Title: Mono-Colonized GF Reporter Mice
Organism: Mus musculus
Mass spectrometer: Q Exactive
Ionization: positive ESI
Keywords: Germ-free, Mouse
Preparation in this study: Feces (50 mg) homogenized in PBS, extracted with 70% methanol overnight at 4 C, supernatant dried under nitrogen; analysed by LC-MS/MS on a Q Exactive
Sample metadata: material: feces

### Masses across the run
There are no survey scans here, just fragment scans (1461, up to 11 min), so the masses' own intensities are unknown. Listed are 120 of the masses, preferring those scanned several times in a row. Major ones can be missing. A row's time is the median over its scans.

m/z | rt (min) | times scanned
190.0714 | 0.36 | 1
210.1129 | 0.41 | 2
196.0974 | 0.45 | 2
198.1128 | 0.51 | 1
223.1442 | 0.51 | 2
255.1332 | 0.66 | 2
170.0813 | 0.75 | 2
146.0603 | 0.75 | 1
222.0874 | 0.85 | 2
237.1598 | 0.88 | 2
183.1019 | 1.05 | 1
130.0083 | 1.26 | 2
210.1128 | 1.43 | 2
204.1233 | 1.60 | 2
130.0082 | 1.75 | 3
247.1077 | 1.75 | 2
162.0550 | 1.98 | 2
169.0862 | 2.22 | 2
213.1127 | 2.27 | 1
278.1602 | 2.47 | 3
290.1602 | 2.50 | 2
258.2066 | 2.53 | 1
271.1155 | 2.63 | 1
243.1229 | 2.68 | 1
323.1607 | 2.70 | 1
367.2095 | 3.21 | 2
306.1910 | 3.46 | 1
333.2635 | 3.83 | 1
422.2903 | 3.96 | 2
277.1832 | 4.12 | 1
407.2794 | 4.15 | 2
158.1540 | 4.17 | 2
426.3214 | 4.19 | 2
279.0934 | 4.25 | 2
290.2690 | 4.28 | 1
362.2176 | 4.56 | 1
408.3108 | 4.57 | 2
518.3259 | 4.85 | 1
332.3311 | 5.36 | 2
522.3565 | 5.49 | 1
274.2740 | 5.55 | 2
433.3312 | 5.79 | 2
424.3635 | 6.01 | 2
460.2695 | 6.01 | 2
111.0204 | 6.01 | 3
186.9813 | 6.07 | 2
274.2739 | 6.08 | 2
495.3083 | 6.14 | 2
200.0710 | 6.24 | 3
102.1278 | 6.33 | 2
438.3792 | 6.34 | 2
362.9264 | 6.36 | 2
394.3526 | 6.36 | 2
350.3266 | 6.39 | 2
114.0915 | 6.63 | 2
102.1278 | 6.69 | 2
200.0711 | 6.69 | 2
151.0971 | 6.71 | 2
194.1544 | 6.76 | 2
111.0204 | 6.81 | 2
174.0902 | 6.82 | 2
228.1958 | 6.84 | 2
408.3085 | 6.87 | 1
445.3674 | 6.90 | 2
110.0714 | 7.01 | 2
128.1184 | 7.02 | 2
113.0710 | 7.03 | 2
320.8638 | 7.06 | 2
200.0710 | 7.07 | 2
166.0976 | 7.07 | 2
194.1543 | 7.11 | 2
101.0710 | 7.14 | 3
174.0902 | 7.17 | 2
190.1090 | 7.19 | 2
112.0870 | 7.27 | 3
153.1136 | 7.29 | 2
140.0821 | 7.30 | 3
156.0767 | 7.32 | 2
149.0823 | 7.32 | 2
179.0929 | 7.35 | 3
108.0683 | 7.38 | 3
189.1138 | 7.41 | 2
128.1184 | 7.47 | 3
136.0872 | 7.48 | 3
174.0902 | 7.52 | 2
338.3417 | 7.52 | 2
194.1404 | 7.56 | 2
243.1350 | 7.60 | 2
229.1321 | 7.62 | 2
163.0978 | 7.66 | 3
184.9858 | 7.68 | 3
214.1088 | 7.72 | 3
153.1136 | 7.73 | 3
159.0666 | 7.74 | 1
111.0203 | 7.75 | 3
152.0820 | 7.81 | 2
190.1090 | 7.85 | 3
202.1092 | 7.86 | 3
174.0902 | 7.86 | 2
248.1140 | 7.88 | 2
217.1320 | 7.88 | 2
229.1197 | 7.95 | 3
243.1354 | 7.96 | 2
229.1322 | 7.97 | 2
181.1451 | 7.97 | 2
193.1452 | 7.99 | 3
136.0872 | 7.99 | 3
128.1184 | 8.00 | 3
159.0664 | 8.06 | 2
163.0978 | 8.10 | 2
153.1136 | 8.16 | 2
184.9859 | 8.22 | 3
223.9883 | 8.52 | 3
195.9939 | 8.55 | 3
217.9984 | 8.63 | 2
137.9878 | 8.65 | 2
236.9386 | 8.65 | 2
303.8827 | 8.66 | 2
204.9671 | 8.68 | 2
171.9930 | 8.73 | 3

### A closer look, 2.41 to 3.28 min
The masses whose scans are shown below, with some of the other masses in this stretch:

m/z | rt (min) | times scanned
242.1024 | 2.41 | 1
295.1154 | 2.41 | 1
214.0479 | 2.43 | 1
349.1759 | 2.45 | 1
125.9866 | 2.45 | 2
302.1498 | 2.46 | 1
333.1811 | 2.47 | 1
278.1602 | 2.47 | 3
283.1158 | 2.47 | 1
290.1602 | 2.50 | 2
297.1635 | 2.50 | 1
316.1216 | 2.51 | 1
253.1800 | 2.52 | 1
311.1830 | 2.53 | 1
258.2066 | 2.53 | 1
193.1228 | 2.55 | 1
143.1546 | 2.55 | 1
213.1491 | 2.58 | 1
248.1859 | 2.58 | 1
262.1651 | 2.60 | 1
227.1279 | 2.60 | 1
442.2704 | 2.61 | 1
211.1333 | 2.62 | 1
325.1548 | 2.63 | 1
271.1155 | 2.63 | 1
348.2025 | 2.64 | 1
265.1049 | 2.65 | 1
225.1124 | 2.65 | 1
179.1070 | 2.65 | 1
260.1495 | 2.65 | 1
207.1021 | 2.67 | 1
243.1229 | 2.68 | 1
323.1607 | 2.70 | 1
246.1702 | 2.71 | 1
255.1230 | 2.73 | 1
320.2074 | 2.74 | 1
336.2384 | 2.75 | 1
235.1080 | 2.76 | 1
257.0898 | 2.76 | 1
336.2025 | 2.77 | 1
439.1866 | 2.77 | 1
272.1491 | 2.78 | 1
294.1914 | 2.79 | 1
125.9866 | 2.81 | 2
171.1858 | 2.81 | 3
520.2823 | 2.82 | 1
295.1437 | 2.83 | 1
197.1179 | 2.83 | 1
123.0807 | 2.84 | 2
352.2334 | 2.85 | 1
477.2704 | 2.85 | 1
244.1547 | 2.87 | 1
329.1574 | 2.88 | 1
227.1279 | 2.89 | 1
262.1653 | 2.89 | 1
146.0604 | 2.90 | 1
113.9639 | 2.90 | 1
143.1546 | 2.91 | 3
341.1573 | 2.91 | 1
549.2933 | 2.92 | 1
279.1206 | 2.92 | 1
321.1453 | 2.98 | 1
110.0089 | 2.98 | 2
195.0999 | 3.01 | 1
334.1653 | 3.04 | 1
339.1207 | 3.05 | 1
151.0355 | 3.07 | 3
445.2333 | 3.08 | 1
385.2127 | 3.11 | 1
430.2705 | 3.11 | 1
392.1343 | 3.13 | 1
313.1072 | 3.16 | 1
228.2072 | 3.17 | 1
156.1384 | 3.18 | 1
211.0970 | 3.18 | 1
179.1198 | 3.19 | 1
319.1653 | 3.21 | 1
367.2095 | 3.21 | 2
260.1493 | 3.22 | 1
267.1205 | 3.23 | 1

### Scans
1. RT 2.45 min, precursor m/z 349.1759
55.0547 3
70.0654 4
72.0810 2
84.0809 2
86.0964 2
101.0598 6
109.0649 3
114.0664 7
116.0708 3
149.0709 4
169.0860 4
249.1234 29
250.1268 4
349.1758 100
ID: Tentative composition C18H25N2O5+. This spectrum alone may not be enough to confirm it.
Assigned peaks: 55.0547 C4H7+; 70.0654 C4H8N+; 72.0810 C4H10N+; 84.0809 C5H10N+; 86.0964 C5H12N+; 101.0598 C5H9O2+; 109.0649 C7H9O+; 116.0708 C5H10NO2+; 149.0709 C8H9N2O+; 169.0860 C9H13O3+ loss of C9H12N2O2; 249.1234 C13H17N2O3+ loss of C5H8O2; 349.1758 precursor

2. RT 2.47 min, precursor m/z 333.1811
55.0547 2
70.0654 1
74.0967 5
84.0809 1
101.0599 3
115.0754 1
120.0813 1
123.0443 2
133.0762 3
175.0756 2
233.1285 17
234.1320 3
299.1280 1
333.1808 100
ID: Tentative composition C18H25N2O4+.
Structure candidates for C18H25N2O4 [M]+, most likely first: Cc1n(CCCCC(=O)O)c2ccccc2[n+]1CCCCC(=O)O (in silico) 15%; other 85%
Assigned peaks: 55.0547 C4H7+; 70.0654 C4H8N+; 74.0967 C4H12N+; 84.0809 C5H10N+; 101.0599 C5H9O2+; 115.0754 C6H11O2+; 120.0813 C8H10N+; 123.0443 C7H7O2+; 133.0762 C8H9N2+; 175.0756 C11H11O2+ loss of C7H14N2O2; 233.1285 C13H17N2O2+ loss of C5H8O2; 333.1808 precursor

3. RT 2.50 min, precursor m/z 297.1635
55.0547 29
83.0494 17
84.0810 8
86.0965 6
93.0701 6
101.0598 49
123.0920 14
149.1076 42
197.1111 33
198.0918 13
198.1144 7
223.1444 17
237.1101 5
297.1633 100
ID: Fragments with one fitting formula: 149.1076 C9H13N2+, 123.0920 C7H11N2+, 101.0598 C5H9O2+, 93.0701 C7H9+, 86.0965 C5H12N+, 84.0810 C5H10N+, 83.0494 C5H7O+, 55.0547 C4H7+. Commonly read as 84.0810 (lysine or pipecolate immonium), though other structures fit. Tentative formulas, best first: C15H25N2O2S+, score 0.34. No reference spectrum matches.

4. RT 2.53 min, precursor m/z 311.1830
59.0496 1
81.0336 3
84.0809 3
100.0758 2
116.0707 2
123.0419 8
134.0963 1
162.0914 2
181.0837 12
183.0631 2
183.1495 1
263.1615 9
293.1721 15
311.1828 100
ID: Neutral losses: H2O to 293.1721. Fragments with one fitting formula: 134.0963 C9H12N+, 116.0707 C5H10NO2+, 100.0758 C5H10NO+, 84.0809 C5H10N+, 81.0336 C5H5O+, 59.0496 C3H7O+. Commonly read as 84.0809 (lysine or pipecolate immonium), though other structures fit. No confident formula. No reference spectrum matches.

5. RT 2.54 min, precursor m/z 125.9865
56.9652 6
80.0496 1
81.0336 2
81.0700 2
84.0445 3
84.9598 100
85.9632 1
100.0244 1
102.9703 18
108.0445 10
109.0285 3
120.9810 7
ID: Reads as calcium adduct ion (CaC3H4NO2+).

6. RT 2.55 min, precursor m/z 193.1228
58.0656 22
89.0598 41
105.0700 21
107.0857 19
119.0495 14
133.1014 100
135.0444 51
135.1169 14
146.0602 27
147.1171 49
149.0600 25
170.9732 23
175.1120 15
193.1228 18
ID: C12H17O2+; most likely C12H16O2 as [M+H]+. No structure assigned.
Assigned peaks: 105.0700 C8H9+ loss of C4H8O2; 107.0857 C8H11+ loss of C4H6O2; 119.0495 C8H7O+ loss of C4H10O; 133.1014 C10H13+ loss of C2H4O2; 135.0444 C8H7O2+ loss of C4H10; 135.1169 C10H15+ loss of C2H2O2; 147.1171 C11H15+ loss of CH2O2; 149.0600 C9H9O2+ loss of C3H8; 175.1120 C12H15O+ loss of H2O; 193.1228 precursor

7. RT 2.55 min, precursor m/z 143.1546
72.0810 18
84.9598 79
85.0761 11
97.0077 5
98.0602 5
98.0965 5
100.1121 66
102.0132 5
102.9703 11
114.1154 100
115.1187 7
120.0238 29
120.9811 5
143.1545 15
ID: C8H19N2+; most likely C8H18N2 as [M+H]+. No structure assigned.
Assigned peaks: 72.0810 C4H10N+ loss of C4H9N; 85.0761 C4H9N2+ loss of C4H10; 98.0965 C6H12N+ loss of C2H7N; 100.1121 C6H14N+ loss of C2H5N; 143.1545 precursor

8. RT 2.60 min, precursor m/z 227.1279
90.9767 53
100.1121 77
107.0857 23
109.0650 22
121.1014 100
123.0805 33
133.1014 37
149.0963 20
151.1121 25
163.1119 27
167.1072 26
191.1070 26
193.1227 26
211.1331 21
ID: C12H19O4+; most likely C12H18O4 as [M+H]+. No structure assigned.
Assigned peaks: 107.0857 C8H11+ loss of C4H8O4; 109.0650 C7H9O+ loss of C5H10O3; 121.1014 C9H13+ loss of C3H6O4; 123.0805 C8H11O+ loss of C4H8O3; 133.1014 C10H13+ loss of C2H6O4; 149.0963 C10H13O+ loss of C2H6O3; 151.1121 C10H15O+ loss of C2H4O3; 163.1119 C11H15O+ loss of CH2O2 + H2O; 167.1072 C10H15O2+ loss of C2H4O2; 191.1070 C12H15O2+ loss of 2 H2O

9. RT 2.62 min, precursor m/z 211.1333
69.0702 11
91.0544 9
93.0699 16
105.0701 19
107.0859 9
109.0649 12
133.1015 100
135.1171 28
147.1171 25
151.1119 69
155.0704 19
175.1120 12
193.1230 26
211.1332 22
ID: C12H18O3, seen as [M+H]+. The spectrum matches Jasmonic acid, OC(=O)CC1CCC(=O)C1CC=CCC (MSI level 2).
Assigned peaks: 69.0702 C5H9+ loss of C7H10O3; 91.0544 C7H7+ loss of C5H12O3; 93.0699 C7H9+ loss of C5H10O3; 105.0701 C8H9+ loss of C4H10O3; 107.0859 C8H11+ loss of C4H8O3; 109.0649 C7H9O+ loss of C5H10O2; 133.1015 C10H13+ loss of C2H6O3; 147.1171 C11H15+ loss of CH2O2 + H2O; 151.1119 C10H15O+ loss of C2H4O2; 155.0704 C8H11O3+ loss of C4H8; 175.1120 C12H15O+ loss of 2 H2O; 193.1230 C12H17O2+ loss of H2O; 211.1332 precursor

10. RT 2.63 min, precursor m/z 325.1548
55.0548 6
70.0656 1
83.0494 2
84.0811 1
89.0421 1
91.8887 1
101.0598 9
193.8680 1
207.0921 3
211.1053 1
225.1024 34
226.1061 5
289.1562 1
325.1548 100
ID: Tentative formulas, best first: C19H21N2O3+, score 0.76. The first would be C19H20N2O3 as [M+H]+. If C19H21N2O3+: peaks explained: 225.1024 C14H13N2O+, 207.0921 C14H11N2+, 101.0598 C5H9O2+, 83.0494 C5H7O+, 55.0548 C4H7+. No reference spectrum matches.

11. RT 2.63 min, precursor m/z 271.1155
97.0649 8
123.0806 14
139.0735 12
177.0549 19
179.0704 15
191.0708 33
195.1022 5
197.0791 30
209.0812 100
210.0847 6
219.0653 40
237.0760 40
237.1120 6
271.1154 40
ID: Tentative composition C11H20NaO6+. A better scan would help confirm this.

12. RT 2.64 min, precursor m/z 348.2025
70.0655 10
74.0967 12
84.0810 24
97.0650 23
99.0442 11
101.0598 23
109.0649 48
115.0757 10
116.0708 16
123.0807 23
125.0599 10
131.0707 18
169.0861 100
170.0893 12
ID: Tentative composition C16H30NO7+.
Assigned peaks: 97.0650 C6H9O+; 99.0442 C5H7O2+; 101.0598 C5H9O2+; 109.0649 C7H9O+; 115.0757 C6H11O2+; 123.0807 C8H11O+; 125.0599 C7H9O2+; 131.0707 C6H11O3+; 169.0861 C9H13O3+ loss of C7H17NO4

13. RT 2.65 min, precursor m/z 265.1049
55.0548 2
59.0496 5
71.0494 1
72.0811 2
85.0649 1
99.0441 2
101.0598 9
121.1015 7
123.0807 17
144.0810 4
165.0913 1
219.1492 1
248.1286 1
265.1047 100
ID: Tentative composition C12H18NaO5+. Another ion of the same compound would help confirm this.
Assigned peaks: 55.0548 C4H7+; 59.0496 C3H7O+; 71.0494 C4H7O+ loss of C8H11NaO4; 85.0649 C5H9O+ loss of C7H9NaO4; 99.0441 C5H7O2+ loss of C7H11NaO3; 101.0598 C5H9O2+ loss of C7H9NaO3; 121.1015 C9H13+ loss of C3H5NaO5; 123.0807 C8H11O+ loss of C4H7NaO4; 165.0913 C10H13O2+ loss of C2H5NaO3; 265.1047 precursor

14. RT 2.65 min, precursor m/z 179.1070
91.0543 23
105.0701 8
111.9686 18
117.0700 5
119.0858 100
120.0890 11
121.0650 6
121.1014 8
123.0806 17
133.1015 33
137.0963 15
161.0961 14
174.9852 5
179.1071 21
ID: C11H15O2+; most likely C11H14O2 as [M+H]+. No structure assigned.
Assigned peaks: 91.0543 C7H7+ loss of C4H8O2; 105.0701 C8H9+ loss of C3H6O2; 117.0700 C9H9+ loss of C2H6O2; 119.0858 C9H11+ loss of C2H4O2; 121.0650 C8H9O+ loss of C3H6O; 121.1014 C9H13+ loss of C2H2O2; 123.0806 C8H11O+ loss of C3H4O; 133.1015 C10H13+ loss of CH2O2; 137.0963 C9H13O+ loss of C2H2O; 161.0961 C11H13O+ loss of H2O; 179.1071 precursor

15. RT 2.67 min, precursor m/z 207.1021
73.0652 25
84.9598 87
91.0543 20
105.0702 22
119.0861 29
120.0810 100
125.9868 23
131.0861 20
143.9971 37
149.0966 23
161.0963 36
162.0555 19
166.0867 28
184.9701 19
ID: Neutral losses: CH2O2 to 161.0963. Fragments with one fitting formula: 166.0867 C9H12NO2+, 149.0966 C10H13O+, 131.0861 C10H11+, 119.0861 C9H11+, 105.0702 C8H9+, 91.0543 C7H7+, 73.0652 C4H9O+. Commonly read as 91.0543 (benzyl or tropylium), though other structures fit. No confident formula. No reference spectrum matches.

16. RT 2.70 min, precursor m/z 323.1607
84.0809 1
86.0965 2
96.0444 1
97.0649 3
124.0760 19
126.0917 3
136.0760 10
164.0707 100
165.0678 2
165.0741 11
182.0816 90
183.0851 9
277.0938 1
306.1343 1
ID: Tentative composition C16H23N2O5+.
Assigned peaks: 124.0760 C7H10NO+ loss of C9H13NO4; 136.0760 C8H10NO+ loss of C8H13NO4; 164.0707 C9H10NO2+ loss of C7H13NO3; 182.0816 C9H12NO3+ loss of C7H11NO2

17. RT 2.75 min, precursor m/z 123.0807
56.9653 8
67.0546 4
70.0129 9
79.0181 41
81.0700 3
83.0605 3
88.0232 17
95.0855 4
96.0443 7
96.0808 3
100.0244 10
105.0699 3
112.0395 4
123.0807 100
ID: C8H11O+; most likely C8H10O as [M+H]+. No structure assigned.

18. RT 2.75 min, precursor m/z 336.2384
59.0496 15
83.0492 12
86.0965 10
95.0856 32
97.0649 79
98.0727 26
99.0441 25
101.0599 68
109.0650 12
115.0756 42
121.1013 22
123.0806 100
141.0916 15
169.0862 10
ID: C16H34NO6+; most likely C16H30O6 as [M+NH4]+. No structure assigned.
Assigned peaks: 59.0496 C3H7O+; 83.0492 C5H7O+; 95.0856 C7H11+; 97.0649 C6H9O+; 99.0441 C5H7O2+; 101.0599 C5H9O2+; 109.0650 C7H9O+; 115.0756 C6H11O2+; 121.1013 C9H13+; 123.0806 C8H11O+; 141.0916 C8H13O2+; 169.0862 C9H13O3+

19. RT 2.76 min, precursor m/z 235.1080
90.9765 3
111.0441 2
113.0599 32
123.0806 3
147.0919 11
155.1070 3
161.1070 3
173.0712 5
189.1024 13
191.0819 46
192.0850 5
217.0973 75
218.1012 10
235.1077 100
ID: [M+H]+ of C12H14N2O3; best candidate, uncertain: 4-(2-hydroxyethyl)-6,7-dimethyl-1H-quinoxaline-2,3-dione, Cc1cc2[nH]c(=O)c(=O)n(CCO)c2cc1C.
Structure candidates for C12H14N2O3 [M+H]+, most likely first: 4-(2-hydroxyethyl)-6,7-dimethyl-1H-quinoxaline-2,3-dione, Cc1cc2[nH]c(=O)c(=O)n(CCO)c2cc1C 53%; other 47%
Assigned peaks: 113.0599 C6H9O2+ loss of C6H6N2O; 123.0806 C8H11O+ loss of C4H4N2O2; 147.0919 C9H11N2+ loss of C3H4O3; 161.1070 C10H13N2+ loss of C2H2O3; 173.0712 C10H9N2O+ loss of C2H6O2; 189.1024 C11H13N2O+ loss of CH2O2; 191.0819 C10H11N2O2+ loss of C2H4O; 217.0973 C12H13N2O2+ loss of H2O; 235.1077 precursor

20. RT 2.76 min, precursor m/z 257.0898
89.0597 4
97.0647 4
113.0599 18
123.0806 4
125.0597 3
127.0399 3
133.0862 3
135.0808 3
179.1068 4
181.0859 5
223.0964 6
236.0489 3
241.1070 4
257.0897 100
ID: Comes out with scan 19, and the two masses fit one molecule, C12H14N2O3, as [M+H]+ there and [M+Na]+ here. [M+Na]+ of C12H14N2O3; best candidate, uncertain: 4-(2-hydroxyethyl)-6,7-dimethyl-1H-quinoxaline-2,3-dione, Cc1cc2[nH]c(=O)c(=O)n(CCO)c2cc1C. Another ion of the same compound would help confirm this.
Assigned peaks: 97.0647 C6H9O+ loss of C6H5N2NaO2; 113.0599 C6H9O2+ loss of C6H5N2NaO; 123.0806 C8H11O+ loss of C4H3N2NaO2; 125.0597 C7H9O2+ loss of C5H5N2NaO; 127.0399 C6H7O3+ loss of C6H7N2Na; 135.0808 C9H11O+ loss of C3H3N2NaO2; 181.0859 C10H13O3+ loss of C2HN2Na; 257.0897 precursor

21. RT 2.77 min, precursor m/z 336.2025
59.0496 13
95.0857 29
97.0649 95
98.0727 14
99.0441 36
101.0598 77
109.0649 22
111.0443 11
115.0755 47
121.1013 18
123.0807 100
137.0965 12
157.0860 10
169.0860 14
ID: C15H30NO7+; most likely C15H26O7 as [M+NH4]+. No structure assigned.
Assigned peaks: 59.0496 C3H7O+; 95.0857 C7H11+; 97.0649 C6H9O+; 99.0441 C5H7O2+; 101.0598 C5H9O2+; 109.0649 C7H9O+; 111.0443 C6H7O2+; 115.0755 C6H11O2+; 121.1013 C9H13+; 123.0807 C8H11O+; 137.0965 C9H13O+; 157.0860 C8H13O3+ loss of C7H17NO4; 169.0860 C9H13O3+

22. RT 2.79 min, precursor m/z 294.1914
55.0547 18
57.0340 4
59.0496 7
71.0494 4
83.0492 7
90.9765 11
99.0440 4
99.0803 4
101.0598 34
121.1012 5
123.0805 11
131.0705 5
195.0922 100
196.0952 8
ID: Ion formula C13H28NO6+; adduct and structure open. A better scan would help confirm this. Some main peaks are unassigned, so the spectrum may be mixed.

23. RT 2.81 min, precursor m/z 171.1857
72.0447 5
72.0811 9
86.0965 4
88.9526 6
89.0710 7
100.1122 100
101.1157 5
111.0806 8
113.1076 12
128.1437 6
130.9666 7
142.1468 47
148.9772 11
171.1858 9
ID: C10H23N2+; most likely C10H22N2 as [M+H]+. No structure assigned.
Structure candidates for C10H22N2 [M+H]+, most likely first: N,N,N',N'-tetraethylethene-1,2-diamine, CCN(C=CN(CC)CC)CC 17%; other 83%
Assigned peaks: 72.0811 C4H10N+ loss of C6H13N; 86.0965 C5H12N+ loss of C5H11N; 100.1122 C6H14N+ loss of C4H9N; 113.1076 C6H13N2+ loss of C4H10; 128.1437 C8H18N+ loss of C2H5N; 171.1858 precursor

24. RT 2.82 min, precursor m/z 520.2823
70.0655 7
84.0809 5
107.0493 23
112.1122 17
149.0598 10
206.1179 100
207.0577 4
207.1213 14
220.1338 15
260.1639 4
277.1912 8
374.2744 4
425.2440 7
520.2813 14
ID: Fragments with one fitting formula: 112.1122 C7H14N+, 107.0493 C7H7O+, 70.0655 C4H8N+. No confident formula. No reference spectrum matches.

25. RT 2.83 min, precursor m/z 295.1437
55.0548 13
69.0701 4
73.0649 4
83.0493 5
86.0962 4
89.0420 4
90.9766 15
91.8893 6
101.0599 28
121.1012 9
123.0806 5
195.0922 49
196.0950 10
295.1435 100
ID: Fragments with one fitting formula: 123.0806 C8H11O+, 121.1012 C9H13+, 101.0599 C5H9O2+, 86.0962 C5H12N+, 83.0493 C5H7O+, 73.0649 C4H9O+, 69.0701 C5H9+, 55.0548 C4H7+. No confident formula. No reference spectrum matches.

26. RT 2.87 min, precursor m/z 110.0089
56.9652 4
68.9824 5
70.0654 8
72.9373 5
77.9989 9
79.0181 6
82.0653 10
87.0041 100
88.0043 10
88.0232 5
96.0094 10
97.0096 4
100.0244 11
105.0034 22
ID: Reads as magnesium adduct ion (MgC3H4NO2+).

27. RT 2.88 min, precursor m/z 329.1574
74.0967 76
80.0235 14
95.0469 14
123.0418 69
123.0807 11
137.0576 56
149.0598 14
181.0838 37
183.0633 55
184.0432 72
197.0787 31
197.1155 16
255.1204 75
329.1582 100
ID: C14H26NaO7+; most likely C14H26O7 as [M+Na]+. No structure assigned.
Assigned peaks: 95.0469 C4H8NaO+; 123.0418 C5H8NaO2+; 123.0807 C8H11O+; 137.0576 C6H10NaO2+ loss of C8H16O5; 149.0598 C9H9O2+; 181.0838 C8H14NaO3+ loss of C6H12O4; 183.0633 C7H12NaO4+ loss of C7H14O3; 197.0787 C8H14NaO4+ loss of C6H12O3; 197.1155 C9H18NaO3+ loss of C5H8O4; 255.1204 C11H20NaO5+ loss of C3H6O2; 329.1582 precursor

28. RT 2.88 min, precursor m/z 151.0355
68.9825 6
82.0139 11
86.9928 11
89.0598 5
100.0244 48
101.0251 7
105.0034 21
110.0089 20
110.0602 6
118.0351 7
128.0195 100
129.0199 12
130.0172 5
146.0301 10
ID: Reads as magnesium adduct ion (MgC5H7N2O2+).

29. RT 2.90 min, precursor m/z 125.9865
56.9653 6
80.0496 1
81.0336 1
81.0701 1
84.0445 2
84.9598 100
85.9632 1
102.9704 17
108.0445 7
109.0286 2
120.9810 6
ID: Reads as calcium adduct ion (CaC3H4NO2+).

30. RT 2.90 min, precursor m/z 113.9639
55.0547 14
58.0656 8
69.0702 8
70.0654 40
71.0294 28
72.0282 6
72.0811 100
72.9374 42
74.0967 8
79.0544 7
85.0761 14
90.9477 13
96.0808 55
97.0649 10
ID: No confident formula. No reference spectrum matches.

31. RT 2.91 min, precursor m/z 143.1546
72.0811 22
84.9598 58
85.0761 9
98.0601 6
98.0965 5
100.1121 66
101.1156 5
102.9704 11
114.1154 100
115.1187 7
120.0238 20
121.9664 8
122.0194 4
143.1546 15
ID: C8H19N2+; most likely C8H18N2 as [M+H]+. No structure assigned.
Assigned peaks: 72.0811 C4H10N+ loss of C4H9N; 85.0761 C4H9N2+ loss of C4H10; 98.0965 C6H12N+ loss of C2H7N; 100.1121 C6H14N+ loss of C2H5N; 143.1546 precursor

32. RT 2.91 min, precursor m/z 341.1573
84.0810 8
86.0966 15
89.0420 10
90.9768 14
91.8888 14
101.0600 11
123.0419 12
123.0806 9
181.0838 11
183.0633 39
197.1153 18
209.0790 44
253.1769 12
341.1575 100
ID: Fragments with one fitting formula: 123.0806 C8H11O+, 101.0600 C5H9O2+, 86.0966 C5H12N+, 84.0810 C5H10N+. Commonly read as 86.0966 (leucine or isoleucine immonium), 84.0810 (lysine or pipecolate immonium), though other structures fit. No confident formula. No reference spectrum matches.

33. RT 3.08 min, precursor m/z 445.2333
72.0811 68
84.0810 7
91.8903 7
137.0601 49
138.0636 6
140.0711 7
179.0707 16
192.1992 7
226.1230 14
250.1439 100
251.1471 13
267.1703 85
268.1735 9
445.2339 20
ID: [M+H]+ of C24H32N2O6; best candidate, uncertain: JBIR-94, COc1cc(CCC(=O)NCCCCNC(=O)CCc2ccc(O)c(OC)c2)ccc1O. Likely class: Phenols.
Structure candidates for C24H32N2O6 [M+H]+, most likely first: JBIR-94, COc1cc(CCC(=O)NCCCCNC(=O)CCc2ccc(O)c(OC)c2)ccc1O 68%; other 32%
Assigned peaks: 72.0811 C4H10N+; 84.0810 C5H10N+; 137.0601 C8H9O2+; 140.0711 C7H10NO2+; 179.0707 C10H11O3+; 226.1230 C15H16NO+; 250.1439 C14H20NO3+ loss of C10H13NO3; 267.1703 C14H23N2O3+ loss of C10H10O3; 445.2339 precursor

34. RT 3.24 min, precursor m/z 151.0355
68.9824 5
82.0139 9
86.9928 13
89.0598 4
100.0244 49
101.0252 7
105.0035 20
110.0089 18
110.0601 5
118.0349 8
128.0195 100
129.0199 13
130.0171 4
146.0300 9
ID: Reads as magnesium adduct ion (MgC5H7N2O2+).

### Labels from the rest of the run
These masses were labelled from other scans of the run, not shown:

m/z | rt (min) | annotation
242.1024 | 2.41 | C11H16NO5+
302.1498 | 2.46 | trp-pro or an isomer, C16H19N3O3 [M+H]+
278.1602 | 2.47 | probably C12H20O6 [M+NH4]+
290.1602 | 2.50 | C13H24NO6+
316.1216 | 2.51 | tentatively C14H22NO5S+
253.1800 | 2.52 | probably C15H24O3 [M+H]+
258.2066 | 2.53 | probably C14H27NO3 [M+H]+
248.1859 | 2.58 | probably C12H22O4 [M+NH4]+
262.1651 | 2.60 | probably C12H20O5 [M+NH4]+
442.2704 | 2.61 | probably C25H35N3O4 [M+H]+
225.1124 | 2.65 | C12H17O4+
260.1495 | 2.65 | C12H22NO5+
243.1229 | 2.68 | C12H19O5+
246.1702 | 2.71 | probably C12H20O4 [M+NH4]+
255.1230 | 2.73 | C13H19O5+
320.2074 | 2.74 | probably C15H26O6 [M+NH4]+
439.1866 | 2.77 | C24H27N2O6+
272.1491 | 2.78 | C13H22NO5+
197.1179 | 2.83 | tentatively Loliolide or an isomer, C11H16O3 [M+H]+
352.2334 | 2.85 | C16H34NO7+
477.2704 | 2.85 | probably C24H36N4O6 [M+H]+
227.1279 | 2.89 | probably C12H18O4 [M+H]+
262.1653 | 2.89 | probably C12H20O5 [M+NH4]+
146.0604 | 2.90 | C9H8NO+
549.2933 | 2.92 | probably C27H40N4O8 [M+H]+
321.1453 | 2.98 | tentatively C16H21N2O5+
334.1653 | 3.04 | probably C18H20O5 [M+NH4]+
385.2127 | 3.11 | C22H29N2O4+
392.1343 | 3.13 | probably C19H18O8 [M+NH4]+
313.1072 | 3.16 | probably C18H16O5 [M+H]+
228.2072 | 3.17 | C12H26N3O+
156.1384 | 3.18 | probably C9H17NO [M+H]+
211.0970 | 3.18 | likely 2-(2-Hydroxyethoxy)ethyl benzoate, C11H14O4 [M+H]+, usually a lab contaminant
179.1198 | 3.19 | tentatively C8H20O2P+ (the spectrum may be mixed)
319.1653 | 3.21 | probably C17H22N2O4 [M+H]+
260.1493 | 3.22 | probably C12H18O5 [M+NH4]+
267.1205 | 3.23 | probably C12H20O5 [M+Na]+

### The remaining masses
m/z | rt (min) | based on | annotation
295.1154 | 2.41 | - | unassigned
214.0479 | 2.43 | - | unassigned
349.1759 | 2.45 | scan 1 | tentatively C18H25N2O5+
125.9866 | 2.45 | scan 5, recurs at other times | probably a calcium adduct ion (perhaps background, or a peak's tail)
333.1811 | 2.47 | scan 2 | tentatively C18H25N2O4+
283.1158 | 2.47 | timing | probably [M+Na]+ of the molecule that gives 278.1602 (C12H20O6)
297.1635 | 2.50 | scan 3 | unassigned
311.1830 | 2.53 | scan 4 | unassigned
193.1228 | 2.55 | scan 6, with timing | probably [M+H-H2O]+ of the molecule that gives 211.1333 (putatively Jasmonic acid)
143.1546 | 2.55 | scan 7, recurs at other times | probably C8H18N2 [M+H]+ (perhaps background, or a peak's tail)
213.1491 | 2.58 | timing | probably [M+H-H2O]+ of the molecule that gives 248.1859 (C12H22O4)
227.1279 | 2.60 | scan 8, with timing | probably [M+H-H2O]+ of the molecule that gives 262.1651 (C12H20O5)
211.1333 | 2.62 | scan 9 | putatively Jasmonic acid, C12H18O3 [M+H]+
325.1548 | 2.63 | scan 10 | unassigned
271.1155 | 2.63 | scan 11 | tentatively C11H20NaO6+
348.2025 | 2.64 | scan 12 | tentatively C16H30NO7+
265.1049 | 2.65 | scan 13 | tentatively C12H18NaO5+
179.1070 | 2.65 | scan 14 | probably C11H14O2 [M+H]+
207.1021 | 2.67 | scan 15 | unassigned
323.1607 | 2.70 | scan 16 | tentatively C16H23N2O5+
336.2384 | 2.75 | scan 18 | probably C16H30O6 [M+NH4]+
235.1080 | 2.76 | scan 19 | tentatively 4-(2-hydroxyethyl)-6,7-dimethyl-1H-quinoxaline-2,3-dione, C12H14N2O3 [M+H]+
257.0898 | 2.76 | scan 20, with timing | probably [M+Na]+ of the molecule that gives 235.1080 (C12H14N2O3)
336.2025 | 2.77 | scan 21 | probably C15H26O7 [M+NH4]+
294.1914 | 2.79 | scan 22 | probably C13H28NO6+ (the spectrum may be mixed)
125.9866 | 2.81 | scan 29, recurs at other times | probably a calcium adduct ion (perhaps background, or a peak's tail)
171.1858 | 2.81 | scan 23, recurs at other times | probably C10H22N2 [M+H]+ (perhaps background, or a peak's tail)
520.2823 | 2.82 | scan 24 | unassigned
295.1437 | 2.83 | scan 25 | unassigned
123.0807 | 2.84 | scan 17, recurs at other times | probably C8H10O [M+H]+ (perhaps background, or a peak's tail)
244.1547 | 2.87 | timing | probably [M+NH4]+ of the molecule that gives 227.1279 (C12H18O4)
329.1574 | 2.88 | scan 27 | probably C14H26O7 [M+Na]+
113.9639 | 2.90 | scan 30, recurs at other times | unassigned (perhaps background, or a peak's tail)
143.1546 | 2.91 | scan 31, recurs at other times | probably C8H18N2 [M+H]+ (perhaps background, or a peak's tail)
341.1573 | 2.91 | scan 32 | unassigned
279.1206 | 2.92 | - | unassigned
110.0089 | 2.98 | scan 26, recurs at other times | probably a magnesium adduct ion (perhaps background, or a peak's tail)
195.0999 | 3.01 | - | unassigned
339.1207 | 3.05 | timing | probably [M+Na]+ of the molecule that gives 334.1653 (C18H20O5)
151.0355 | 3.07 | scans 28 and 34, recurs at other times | probably a magnesium adduct ion (perhaps background, or a peak's tail)
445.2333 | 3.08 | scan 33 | tentatively JBIR-94, C24H32N2O6 [M+H]+
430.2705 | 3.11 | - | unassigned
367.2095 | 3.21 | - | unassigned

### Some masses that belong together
- At 2.47 min, 2 masses probably come from one molecule, C12H20O6: 278.1602 [M+NH4]+ and 283.1158 [M+Na]+.
- At 2.58 min, 2 masses probably come from one molecule, C12H22O4: 248.1859 [M+NH4]+ and 213.1491 [M+H-H2O]+.
- At 2.60 min, 2 masses probably come from one molecule, C12H20O5: 262.1651 [M+NH4]+ and 227.1279 [M+H-H2O]+.
- At 2.62 min, 2 masses probably come from one molecule, putatively Jasmonic acid (C12H18O3): 211.1333 [M+H]+ and 193.1228 [M+H-H2O]+.
- At 2.76 min, 2 masses probably come from one molecule, tentatively 4-(2-hydroxyethyl)-6,7-dimethyl-1H-quinoxaline-2,3-dione (C12H14N2O3): 235.1080 [M+H]+ and 257.0898 [M+Na]+.
- At 2.89 min, 2 masses probably come from one molecule, C12H18O4: 227.1279 [M+H]+ and 244.1547 [M+NH4]+.
- At 3.04 min, 2 masses probably come from one molecule, C18H20O5: 334.1653 [M+NH4]+ and 339.1207 [M+Na]+.